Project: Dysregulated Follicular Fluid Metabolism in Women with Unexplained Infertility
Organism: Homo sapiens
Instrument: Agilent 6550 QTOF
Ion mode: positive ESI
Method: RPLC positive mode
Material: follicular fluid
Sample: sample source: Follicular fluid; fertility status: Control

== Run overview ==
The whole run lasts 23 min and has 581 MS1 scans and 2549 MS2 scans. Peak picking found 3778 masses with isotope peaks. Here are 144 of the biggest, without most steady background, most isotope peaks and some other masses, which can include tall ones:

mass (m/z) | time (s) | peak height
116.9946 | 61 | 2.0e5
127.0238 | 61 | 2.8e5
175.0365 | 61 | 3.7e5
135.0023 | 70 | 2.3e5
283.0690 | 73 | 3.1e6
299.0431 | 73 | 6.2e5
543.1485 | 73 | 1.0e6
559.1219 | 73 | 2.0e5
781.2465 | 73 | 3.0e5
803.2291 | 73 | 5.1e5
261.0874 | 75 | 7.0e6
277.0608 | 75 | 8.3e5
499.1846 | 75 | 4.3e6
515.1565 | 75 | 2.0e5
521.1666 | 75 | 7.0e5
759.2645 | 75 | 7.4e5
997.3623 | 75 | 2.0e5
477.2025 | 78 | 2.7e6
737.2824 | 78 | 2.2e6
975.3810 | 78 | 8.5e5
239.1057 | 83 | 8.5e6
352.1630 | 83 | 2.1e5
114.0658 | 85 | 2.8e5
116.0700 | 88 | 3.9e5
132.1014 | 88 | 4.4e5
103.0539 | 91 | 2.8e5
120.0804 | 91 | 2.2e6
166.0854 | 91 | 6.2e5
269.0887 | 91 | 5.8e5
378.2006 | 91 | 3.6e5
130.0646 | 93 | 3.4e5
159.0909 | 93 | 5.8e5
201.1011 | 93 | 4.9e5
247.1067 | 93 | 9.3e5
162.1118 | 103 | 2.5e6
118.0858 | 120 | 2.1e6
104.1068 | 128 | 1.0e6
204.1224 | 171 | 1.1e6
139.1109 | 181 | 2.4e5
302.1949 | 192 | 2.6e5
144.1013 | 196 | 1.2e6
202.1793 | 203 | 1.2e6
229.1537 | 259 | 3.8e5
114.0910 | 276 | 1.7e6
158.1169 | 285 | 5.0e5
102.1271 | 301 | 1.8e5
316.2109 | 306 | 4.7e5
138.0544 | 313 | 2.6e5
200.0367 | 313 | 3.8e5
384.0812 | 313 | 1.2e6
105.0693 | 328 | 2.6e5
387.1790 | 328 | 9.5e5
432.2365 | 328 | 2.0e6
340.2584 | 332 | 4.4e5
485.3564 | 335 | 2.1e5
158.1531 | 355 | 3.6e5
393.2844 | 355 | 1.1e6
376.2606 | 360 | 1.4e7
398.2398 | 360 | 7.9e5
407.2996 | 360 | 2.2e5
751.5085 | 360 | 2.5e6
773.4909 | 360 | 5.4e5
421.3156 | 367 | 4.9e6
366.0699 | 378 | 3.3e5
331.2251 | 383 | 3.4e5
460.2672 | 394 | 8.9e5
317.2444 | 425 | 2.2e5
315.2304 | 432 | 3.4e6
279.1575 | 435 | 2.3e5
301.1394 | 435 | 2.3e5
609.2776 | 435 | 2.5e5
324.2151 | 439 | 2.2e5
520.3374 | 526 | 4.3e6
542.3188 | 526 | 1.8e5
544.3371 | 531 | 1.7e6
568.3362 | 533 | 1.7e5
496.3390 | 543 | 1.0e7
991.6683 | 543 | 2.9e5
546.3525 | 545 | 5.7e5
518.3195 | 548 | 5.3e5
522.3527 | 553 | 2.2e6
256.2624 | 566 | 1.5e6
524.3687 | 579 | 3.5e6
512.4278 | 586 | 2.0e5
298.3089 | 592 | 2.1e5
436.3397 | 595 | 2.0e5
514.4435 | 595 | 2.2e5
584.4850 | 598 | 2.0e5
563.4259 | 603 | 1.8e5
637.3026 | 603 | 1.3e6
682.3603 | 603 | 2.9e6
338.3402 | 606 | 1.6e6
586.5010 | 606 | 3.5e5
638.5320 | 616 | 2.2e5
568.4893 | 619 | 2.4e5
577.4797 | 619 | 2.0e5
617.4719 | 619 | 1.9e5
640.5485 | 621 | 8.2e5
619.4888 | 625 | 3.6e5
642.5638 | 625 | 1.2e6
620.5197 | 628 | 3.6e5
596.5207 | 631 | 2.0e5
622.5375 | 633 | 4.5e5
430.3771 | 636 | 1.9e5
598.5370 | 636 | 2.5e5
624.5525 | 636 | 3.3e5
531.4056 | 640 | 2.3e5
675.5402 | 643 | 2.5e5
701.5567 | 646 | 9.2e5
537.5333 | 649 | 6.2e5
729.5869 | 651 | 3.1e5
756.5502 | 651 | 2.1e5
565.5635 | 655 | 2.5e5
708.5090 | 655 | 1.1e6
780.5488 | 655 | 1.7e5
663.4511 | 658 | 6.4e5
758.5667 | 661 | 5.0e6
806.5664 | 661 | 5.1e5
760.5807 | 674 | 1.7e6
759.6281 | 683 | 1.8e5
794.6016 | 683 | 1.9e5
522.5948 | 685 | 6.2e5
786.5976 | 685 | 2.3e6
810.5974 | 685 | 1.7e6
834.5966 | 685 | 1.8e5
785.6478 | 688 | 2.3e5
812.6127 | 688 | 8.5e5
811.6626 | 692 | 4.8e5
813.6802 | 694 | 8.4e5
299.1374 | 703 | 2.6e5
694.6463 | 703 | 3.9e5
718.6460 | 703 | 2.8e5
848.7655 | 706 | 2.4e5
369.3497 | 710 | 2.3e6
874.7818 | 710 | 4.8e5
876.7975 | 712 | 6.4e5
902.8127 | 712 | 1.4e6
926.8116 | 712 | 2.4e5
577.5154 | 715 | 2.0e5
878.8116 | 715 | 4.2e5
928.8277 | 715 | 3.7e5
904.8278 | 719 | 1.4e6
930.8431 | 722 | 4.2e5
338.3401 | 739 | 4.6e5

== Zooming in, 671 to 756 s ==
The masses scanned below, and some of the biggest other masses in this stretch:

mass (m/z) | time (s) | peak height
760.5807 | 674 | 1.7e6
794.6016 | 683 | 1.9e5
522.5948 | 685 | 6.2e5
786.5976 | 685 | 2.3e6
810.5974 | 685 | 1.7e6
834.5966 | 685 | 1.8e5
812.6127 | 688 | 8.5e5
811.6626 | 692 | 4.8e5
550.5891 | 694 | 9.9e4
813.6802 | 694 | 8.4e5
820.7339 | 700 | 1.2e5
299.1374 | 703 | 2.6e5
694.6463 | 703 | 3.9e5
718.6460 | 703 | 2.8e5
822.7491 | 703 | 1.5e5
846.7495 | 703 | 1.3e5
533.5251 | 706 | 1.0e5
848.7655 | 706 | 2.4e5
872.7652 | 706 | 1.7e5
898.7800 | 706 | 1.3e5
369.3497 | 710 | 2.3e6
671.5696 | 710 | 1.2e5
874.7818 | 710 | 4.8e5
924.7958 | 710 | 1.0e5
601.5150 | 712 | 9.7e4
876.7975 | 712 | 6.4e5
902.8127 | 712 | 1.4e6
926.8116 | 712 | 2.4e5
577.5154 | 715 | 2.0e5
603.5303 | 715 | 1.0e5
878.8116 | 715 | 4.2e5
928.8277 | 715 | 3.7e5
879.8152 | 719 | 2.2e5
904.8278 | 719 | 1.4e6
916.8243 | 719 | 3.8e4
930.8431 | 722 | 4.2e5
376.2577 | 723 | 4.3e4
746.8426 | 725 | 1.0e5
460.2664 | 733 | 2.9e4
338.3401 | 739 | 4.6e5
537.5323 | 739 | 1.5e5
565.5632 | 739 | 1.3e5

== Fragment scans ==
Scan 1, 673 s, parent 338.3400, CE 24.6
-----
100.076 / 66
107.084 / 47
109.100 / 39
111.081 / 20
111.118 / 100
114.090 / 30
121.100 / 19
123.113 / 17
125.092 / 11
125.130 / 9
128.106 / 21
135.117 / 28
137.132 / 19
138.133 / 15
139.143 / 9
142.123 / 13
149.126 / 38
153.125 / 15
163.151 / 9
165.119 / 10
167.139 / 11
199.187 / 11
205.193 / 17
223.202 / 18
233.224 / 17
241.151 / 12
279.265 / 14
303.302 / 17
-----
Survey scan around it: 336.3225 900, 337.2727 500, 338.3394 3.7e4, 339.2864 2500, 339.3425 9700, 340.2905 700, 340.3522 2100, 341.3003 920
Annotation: The ion is C22H44NO+. A better scan would help confirm this.

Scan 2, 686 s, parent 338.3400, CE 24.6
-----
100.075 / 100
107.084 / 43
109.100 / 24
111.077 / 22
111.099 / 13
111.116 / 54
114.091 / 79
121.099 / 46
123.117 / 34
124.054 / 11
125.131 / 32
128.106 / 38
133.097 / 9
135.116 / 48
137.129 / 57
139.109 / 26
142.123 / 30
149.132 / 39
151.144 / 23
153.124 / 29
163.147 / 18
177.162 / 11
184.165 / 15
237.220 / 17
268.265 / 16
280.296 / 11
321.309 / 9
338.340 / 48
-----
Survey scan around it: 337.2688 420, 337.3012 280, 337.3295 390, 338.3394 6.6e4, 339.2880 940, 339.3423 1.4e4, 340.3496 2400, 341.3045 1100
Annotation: A weak lead: FA 22:1 amide, C22H43NO, [M+H]+.
Assigned peaks: 100.075 = C5H10NO+; 107.084 = C8H11+; 109.100 = C8H13+; 111.116 = C8H15+; 114.091 = C6H12NO+; 121.099 = C9H13+; 123.117 = C9H15+; 125.131 = C9H17+; 128.106 = C7H14NO+; 135.116 = C10H15+; 149.132 = C11H17+; 163.147 = C12H19+; 177.162 = C13H21+; 237.220 = C16H29O+; 338.340 = C22H44NO+ precursor

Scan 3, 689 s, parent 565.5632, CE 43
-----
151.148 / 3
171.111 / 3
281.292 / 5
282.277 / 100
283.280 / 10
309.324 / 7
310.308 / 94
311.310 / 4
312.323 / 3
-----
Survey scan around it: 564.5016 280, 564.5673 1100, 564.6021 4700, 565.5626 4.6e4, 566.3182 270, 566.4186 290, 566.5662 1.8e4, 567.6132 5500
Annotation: Likely N-[2-(hexadecanoylamino)ethyl]octadecanamide, CCCCCCCCCCCCCCCCCC(=O)NCCNC(=O)CCCCCCCCCCCCCCC or a close isomer (C36H72N2O2, [M+H]+).
Assigned peaks: 281.292 = C18H37N2+; 282.277 = C18H36NO+; 309.324 = C20H41N2+; 310.308 = C20H40NO+

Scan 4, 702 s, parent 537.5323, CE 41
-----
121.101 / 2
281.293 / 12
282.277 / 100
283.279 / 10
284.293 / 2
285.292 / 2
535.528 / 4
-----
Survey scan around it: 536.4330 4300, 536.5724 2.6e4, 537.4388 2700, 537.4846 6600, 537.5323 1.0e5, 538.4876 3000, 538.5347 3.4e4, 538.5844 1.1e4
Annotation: Tentatively N-[2-(hexadecanoylamino)ethyl]hexadecanamide, CCCCCCCCCCCCCCCC(=O)NCCNC(=O)CCCCCCCCCCCCCCC or a related isomer (C34H68N2O2, [M+H]+). Likely class: Fatty Acyls.
Assigned peaks: 281.293 = C18H37N2+; 282.277 = C18H36NO+

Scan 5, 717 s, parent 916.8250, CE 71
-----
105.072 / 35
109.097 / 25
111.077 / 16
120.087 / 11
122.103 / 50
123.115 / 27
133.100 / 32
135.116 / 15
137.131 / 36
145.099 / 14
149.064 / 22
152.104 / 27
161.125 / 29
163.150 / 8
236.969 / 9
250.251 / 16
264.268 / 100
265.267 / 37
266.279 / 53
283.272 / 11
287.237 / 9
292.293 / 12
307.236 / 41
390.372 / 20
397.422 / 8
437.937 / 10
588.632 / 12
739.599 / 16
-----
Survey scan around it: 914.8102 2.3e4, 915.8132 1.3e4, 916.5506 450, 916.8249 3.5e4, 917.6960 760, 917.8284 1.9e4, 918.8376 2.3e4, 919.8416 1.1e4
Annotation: Low-mass fragments fit 137.131 C10H17+, 135.116 C10H15+, 133.100 C10H13+. Formula: undetermined. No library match.

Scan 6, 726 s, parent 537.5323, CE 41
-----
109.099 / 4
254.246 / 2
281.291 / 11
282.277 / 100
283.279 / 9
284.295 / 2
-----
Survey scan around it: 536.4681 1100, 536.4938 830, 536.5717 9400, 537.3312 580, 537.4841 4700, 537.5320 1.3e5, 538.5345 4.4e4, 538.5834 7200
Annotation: Tentatively N-[2-(hexadecanoylamino)ethyl]hexadecanamide, CCCCCCCCCCCCCCCC(=O)NCCNC(=O)CCCCCCCCCCCCCCC or a related isomer (C34H68N2O2, [M+H]+). Likely class: Fatty Acyls.
Assigned peaks: 282.277 = C18H36NO+

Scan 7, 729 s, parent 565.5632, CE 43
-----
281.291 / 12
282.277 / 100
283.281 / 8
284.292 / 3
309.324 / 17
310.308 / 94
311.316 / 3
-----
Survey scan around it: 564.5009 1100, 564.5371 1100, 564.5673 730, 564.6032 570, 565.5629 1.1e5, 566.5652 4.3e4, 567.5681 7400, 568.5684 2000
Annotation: Likely N-[2-(hexadecanoylamino)ethyl]octadecanamide, CCCCCCCCCCCCCCCCCC(=O)NCCNC(=O)CCCCCCCCCCCCCCC or a close isomer (C36H72N2O2, [M+H]+).
Assigned peaks: 282.277 = C18H36NO+; 309.324 = C20H41N2+; 310.308 = C20H40NO+

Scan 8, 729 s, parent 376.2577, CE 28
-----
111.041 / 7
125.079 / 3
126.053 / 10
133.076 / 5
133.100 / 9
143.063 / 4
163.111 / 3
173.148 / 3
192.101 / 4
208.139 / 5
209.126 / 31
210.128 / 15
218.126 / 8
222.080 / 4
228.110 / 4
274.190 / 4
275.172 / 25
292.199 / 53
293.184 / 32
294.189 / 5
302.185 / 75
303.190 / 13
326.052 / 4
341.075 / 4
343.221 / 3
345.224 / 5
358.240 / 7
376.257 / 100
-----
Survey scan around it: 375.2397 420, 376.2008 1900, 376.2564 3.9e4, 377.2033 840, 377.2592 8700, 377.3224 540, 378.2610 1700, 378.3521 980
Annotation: Best ion formula, uncertain: C21H34N3O3+. A better scan would help confirm this.
Chance of each structure for C21H33N3O3 [M+H]+: 24% CC(C)(C)C(=O)Nc1cc(NC(=O)C(C)(C)C)cc(NC(=O)C(C)(C)C)c1; 76% something else
Assigned peaks: 133.100 = C10H13+; 163.111 = C11H15O+; 192.101 = C11H14NO2+; 218.126 = C12H16N3O+; 274.190 = C16H24N3O+; 275.172 = C16H23N2O2+; 292.199 = C16H26N3O2+ loss of C5H8O; 293.184 = C16H25N2O3+ loss of C5H9N; 302.185 = C19H26O3+•; 376.257 = C21H34N3O3+ precursor

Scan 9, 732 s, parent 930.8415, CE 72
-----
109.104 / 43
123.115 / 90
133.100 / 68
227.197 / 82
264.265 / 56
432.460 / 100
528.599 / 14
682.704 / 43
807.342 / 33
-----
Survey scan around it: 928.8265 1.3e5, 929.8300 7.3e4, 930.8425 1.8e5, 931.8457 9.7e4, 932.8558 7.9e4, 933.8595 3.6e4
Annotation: The ion is C59H112NO6+. A better scan would help confirm this. Some main peaks are unassigned, so the spectrum may be mixed.

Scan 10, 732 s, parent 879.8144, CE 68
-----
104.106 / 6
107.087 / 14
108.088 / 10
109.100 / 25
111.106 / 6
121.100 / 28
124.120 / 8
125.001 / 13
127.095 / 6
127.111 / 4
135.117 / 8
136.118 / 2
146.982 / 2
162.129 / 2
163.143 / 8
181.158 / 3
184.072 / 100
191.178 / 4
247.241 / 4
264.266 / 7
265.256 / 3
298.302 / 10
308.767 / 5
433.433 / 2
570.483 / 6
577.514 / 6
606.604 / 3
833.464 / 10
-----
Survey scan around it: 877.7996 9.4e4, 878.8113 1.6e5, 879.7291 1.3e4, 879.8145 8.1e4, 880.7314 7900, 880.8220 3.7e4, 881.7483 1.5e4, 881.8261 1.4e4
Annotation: Low-mass fragments fit 163.143 C7H19N2O2+, 121.100 C9H13+, 109.100 C8H13+, 104.106 C5H14NO+. Formula: undetermined. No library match.

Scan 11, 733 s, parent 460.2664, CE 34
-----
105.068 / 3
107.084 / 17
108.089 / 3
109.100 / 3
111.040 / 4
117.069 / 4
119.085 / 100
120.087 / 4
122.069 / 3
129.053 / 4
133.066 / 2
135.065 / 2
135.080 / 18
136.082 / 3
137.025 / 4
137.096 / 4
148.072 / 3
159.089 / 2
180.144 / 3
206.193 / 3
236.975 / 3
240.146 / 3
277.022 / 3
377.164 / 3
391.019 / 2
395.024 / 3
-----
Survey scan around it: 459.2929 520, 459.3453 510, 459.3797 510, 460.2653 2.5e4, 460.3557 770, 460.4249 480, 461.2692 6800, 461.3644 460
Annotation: The ion is C26H38NO6+. A better scan would help confirm this.
Assigned peaks: 107.084 = C8H11+; 119.085 = C9H11+; 129.053 = C6H9O3+; 135.080 = C9H11O+; 137.096 = C9H13O+

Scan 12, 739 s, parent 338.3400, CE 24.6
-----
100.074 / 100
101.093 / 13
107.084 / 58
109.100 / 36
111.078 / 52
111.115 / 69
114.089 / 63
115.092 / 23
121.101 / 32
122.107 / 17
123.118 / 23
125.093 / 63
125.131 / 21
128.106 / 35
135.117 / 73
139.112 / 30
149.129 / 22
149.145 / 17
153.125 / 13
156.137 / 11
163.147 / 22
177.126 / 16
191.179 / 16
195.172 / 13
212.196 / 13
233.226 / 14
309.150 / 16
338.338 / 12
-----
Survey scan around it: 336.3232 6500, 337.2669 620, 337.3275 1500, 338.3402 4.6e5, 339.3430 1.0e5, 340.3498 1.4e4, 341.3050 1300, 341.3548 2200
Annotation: The ion is C22H44NO+. A better scan would help confirm this. Some main peaks are unassigned, so the spectrum may be mixed.

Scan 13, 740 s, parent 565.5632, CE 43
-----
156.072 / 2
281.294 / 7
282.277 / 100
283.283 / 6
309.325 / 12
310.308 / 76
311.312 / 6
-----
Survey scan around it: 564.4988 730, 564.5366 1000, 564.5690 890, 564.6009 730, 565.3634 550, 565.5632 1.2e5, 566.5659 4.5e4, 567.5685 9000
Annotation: Likely N-[2-(hexadecanoylamino)ethyl]octadecanamide, CCCCCCCCCCCCCCCCCC(=O)NCCNC(=O)CCCCCCCCCCCCCCC or a close isomer (C36H72N2O2, [M+H]+). Likely class: Fatty Acyls.
Assigned peaks: 282.277 = C18H36NO+; 309.325 = C20H41N2+; 310.308 = C20H40NO+

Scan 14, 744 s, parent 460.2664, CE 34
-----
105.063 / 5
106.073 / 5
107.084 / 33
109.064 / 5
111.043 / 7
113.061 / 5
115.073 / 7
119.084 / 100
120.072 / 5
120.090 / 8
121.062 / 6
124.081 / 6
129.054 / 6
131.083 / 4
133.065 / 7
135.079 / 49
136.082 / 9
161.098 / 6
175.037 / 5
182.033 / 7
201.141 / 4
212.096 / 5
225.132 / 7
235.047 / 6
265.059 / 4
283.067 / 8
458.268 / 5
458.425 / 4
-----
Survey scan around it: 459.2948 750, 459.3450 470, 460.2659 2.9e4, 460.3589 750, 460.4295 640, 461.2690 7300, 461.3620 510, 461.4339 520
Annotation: The ion is C26H38NO6+.
Assigned peaks: 107.084 = C8H11+; 109.064 = C7H9O+; 111.043 = C6H7O2+; 119.084 = C9H11+; 129.054 = C6H9O3+; 135.079 = C9H11O+; 175.037 = C10H7O3+; 225.132 = C9H21O6+

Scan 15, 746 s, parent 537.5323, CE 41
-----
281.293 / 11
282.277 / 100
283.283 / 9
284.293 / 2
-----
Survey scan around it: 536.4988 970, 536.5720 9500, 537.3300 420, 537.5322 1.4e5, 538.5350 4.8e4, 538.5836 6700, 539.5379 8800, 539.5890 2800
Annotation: Tentatively N-[2-(hexadecanoylamino)ethyl]hexadecanamide, CCCCCCCCCCCCCCCC(=O)NCCNC(=O)CCCCCCCCCCCCCCC or a related isomer (C34H68N2O2, [M+H]+). Likely class: Fatty Acyls.
Assigned peaks: 281.293 = C18H37N2+; 282.277 = C18H36NO+

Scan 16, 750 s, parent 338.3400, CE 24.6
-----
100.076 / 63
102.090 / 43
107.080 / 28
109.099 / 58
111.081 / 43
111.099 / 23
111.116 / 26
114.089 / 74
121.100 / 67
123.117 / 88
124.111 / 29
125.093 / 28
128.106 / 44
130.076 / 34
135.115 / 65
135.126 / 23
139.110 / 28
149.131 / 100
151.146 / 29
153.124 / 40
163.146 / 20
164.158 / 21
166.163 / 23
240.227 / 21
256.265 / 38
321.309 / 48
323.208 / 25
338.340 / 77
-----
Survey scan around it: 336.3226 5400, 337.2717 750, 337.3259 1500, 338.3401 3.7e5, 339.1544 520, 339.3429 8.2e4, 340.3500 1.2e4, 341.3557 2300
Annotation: The ion is C22H44NO+. A better scan would help confirm this.

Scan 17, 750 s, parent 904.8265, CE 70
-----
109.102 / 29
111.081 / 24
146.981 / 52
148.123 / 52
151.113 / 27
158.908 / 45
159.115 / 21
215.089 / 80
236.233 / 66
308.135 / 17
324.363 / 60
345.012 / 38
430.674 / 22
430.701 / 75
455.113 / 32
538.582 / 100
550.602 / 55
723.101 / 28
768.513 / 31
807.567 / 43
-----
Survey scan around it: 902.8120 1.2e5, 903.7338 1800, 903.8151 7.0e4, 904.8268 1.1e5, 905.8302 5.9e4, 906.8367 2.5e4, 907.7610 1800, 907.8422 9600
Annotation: Best ion formula, uncertain: C57H110NO6+. A better scan would help confirm this.

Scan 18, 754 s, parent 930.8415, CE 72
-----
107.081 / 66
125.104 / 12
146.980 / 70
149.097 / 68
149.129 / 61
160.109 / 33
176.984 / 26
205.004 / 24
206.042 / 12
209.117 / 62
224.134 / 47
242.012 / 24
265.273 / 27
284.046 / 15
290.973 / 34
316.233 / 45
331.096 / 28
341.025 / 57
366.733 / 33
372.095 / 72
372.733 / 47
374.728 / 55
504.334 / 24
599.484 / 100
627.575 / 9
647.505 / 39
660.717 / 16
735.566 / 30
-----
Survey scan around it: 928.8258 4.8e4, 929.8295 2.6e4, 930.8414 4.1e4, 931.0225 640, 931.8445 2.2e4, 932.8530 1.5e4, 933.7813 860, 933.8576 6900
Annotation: Best ion formula, uncertain: C59H112NO6+. A better scan would help confirm this. Some main peaks are unassigned, so the spectrum may be mixed.

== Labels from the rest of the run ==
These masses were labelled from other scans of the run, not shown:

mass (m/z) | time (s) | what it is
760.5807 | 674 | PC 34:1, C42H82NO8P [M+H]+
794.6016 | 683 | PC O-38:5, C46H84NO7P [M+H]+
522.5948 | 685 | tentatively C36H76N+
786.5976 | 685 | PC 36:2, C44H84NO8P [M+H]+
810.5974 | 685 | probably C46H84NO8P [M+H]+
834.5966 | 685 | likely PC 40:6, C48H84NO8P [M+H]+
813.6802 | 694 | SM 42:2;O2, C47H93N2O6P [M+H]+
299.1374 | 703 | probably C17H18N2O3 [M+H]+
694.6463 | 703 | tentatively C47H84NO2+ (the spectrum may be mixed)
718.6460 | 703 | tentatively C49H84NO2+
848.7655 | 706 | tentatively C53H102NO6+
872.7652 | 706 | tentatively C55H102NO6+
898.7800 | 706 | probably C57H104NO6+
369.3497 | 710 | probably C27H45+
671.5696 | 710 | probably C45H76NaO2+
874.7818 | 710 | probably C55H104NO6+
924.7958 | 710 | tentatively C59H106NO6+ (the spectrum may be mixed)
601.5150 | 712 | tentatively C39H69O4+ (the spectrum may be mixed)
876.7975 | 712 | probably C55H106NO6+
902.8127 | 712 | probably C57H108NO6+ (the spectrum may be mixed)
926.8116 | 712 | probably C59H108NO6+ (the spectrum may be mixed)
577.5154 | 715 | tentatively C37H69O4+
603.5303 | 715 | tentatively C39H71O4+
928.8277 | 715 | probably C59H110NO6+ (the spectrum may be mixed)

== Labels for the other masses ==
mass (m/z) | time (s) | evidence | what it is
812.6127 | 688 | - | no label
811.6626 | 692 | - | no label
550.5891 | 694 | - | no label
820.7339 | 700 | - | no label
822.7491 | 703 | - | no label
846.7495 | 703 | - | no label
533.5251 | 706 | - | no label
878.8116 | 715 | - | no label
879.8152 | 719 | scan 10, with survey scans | probably an isotope peak of 878.8116
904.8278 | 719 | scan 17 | tentatively C57H110NO6+
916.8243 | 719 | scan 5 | no label
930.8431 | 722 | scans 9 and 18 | probably C59H112NO6+ (the spectrum may be mixed)
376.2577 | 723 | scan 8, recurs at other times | tentatively C21H34N3O3+ (perhaps background, or a peak's tail)
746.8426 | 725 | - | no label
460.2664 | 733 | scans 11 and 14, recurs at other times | probably C26H38NO6+ (perhaps background, or a peak's tail)
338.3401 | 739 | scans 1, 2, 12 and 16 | tentatively FA 22:1 amide, C22H43NO [M+H]+, usually a lab contaminant
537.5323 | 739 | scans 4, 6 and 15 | tentatively N-[2-(hexadecanoylamino)ethyl]hexadecanamide or an isomer, C34H68N2O2 [M+H]+, usually a lab contaminant
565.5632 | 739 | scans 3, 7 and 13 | likely N-[2-(hexadecanoylamino)ethyl]octadecanamide or an isomer, C36H72N2O2 [M+H]+, usually a lab contaminant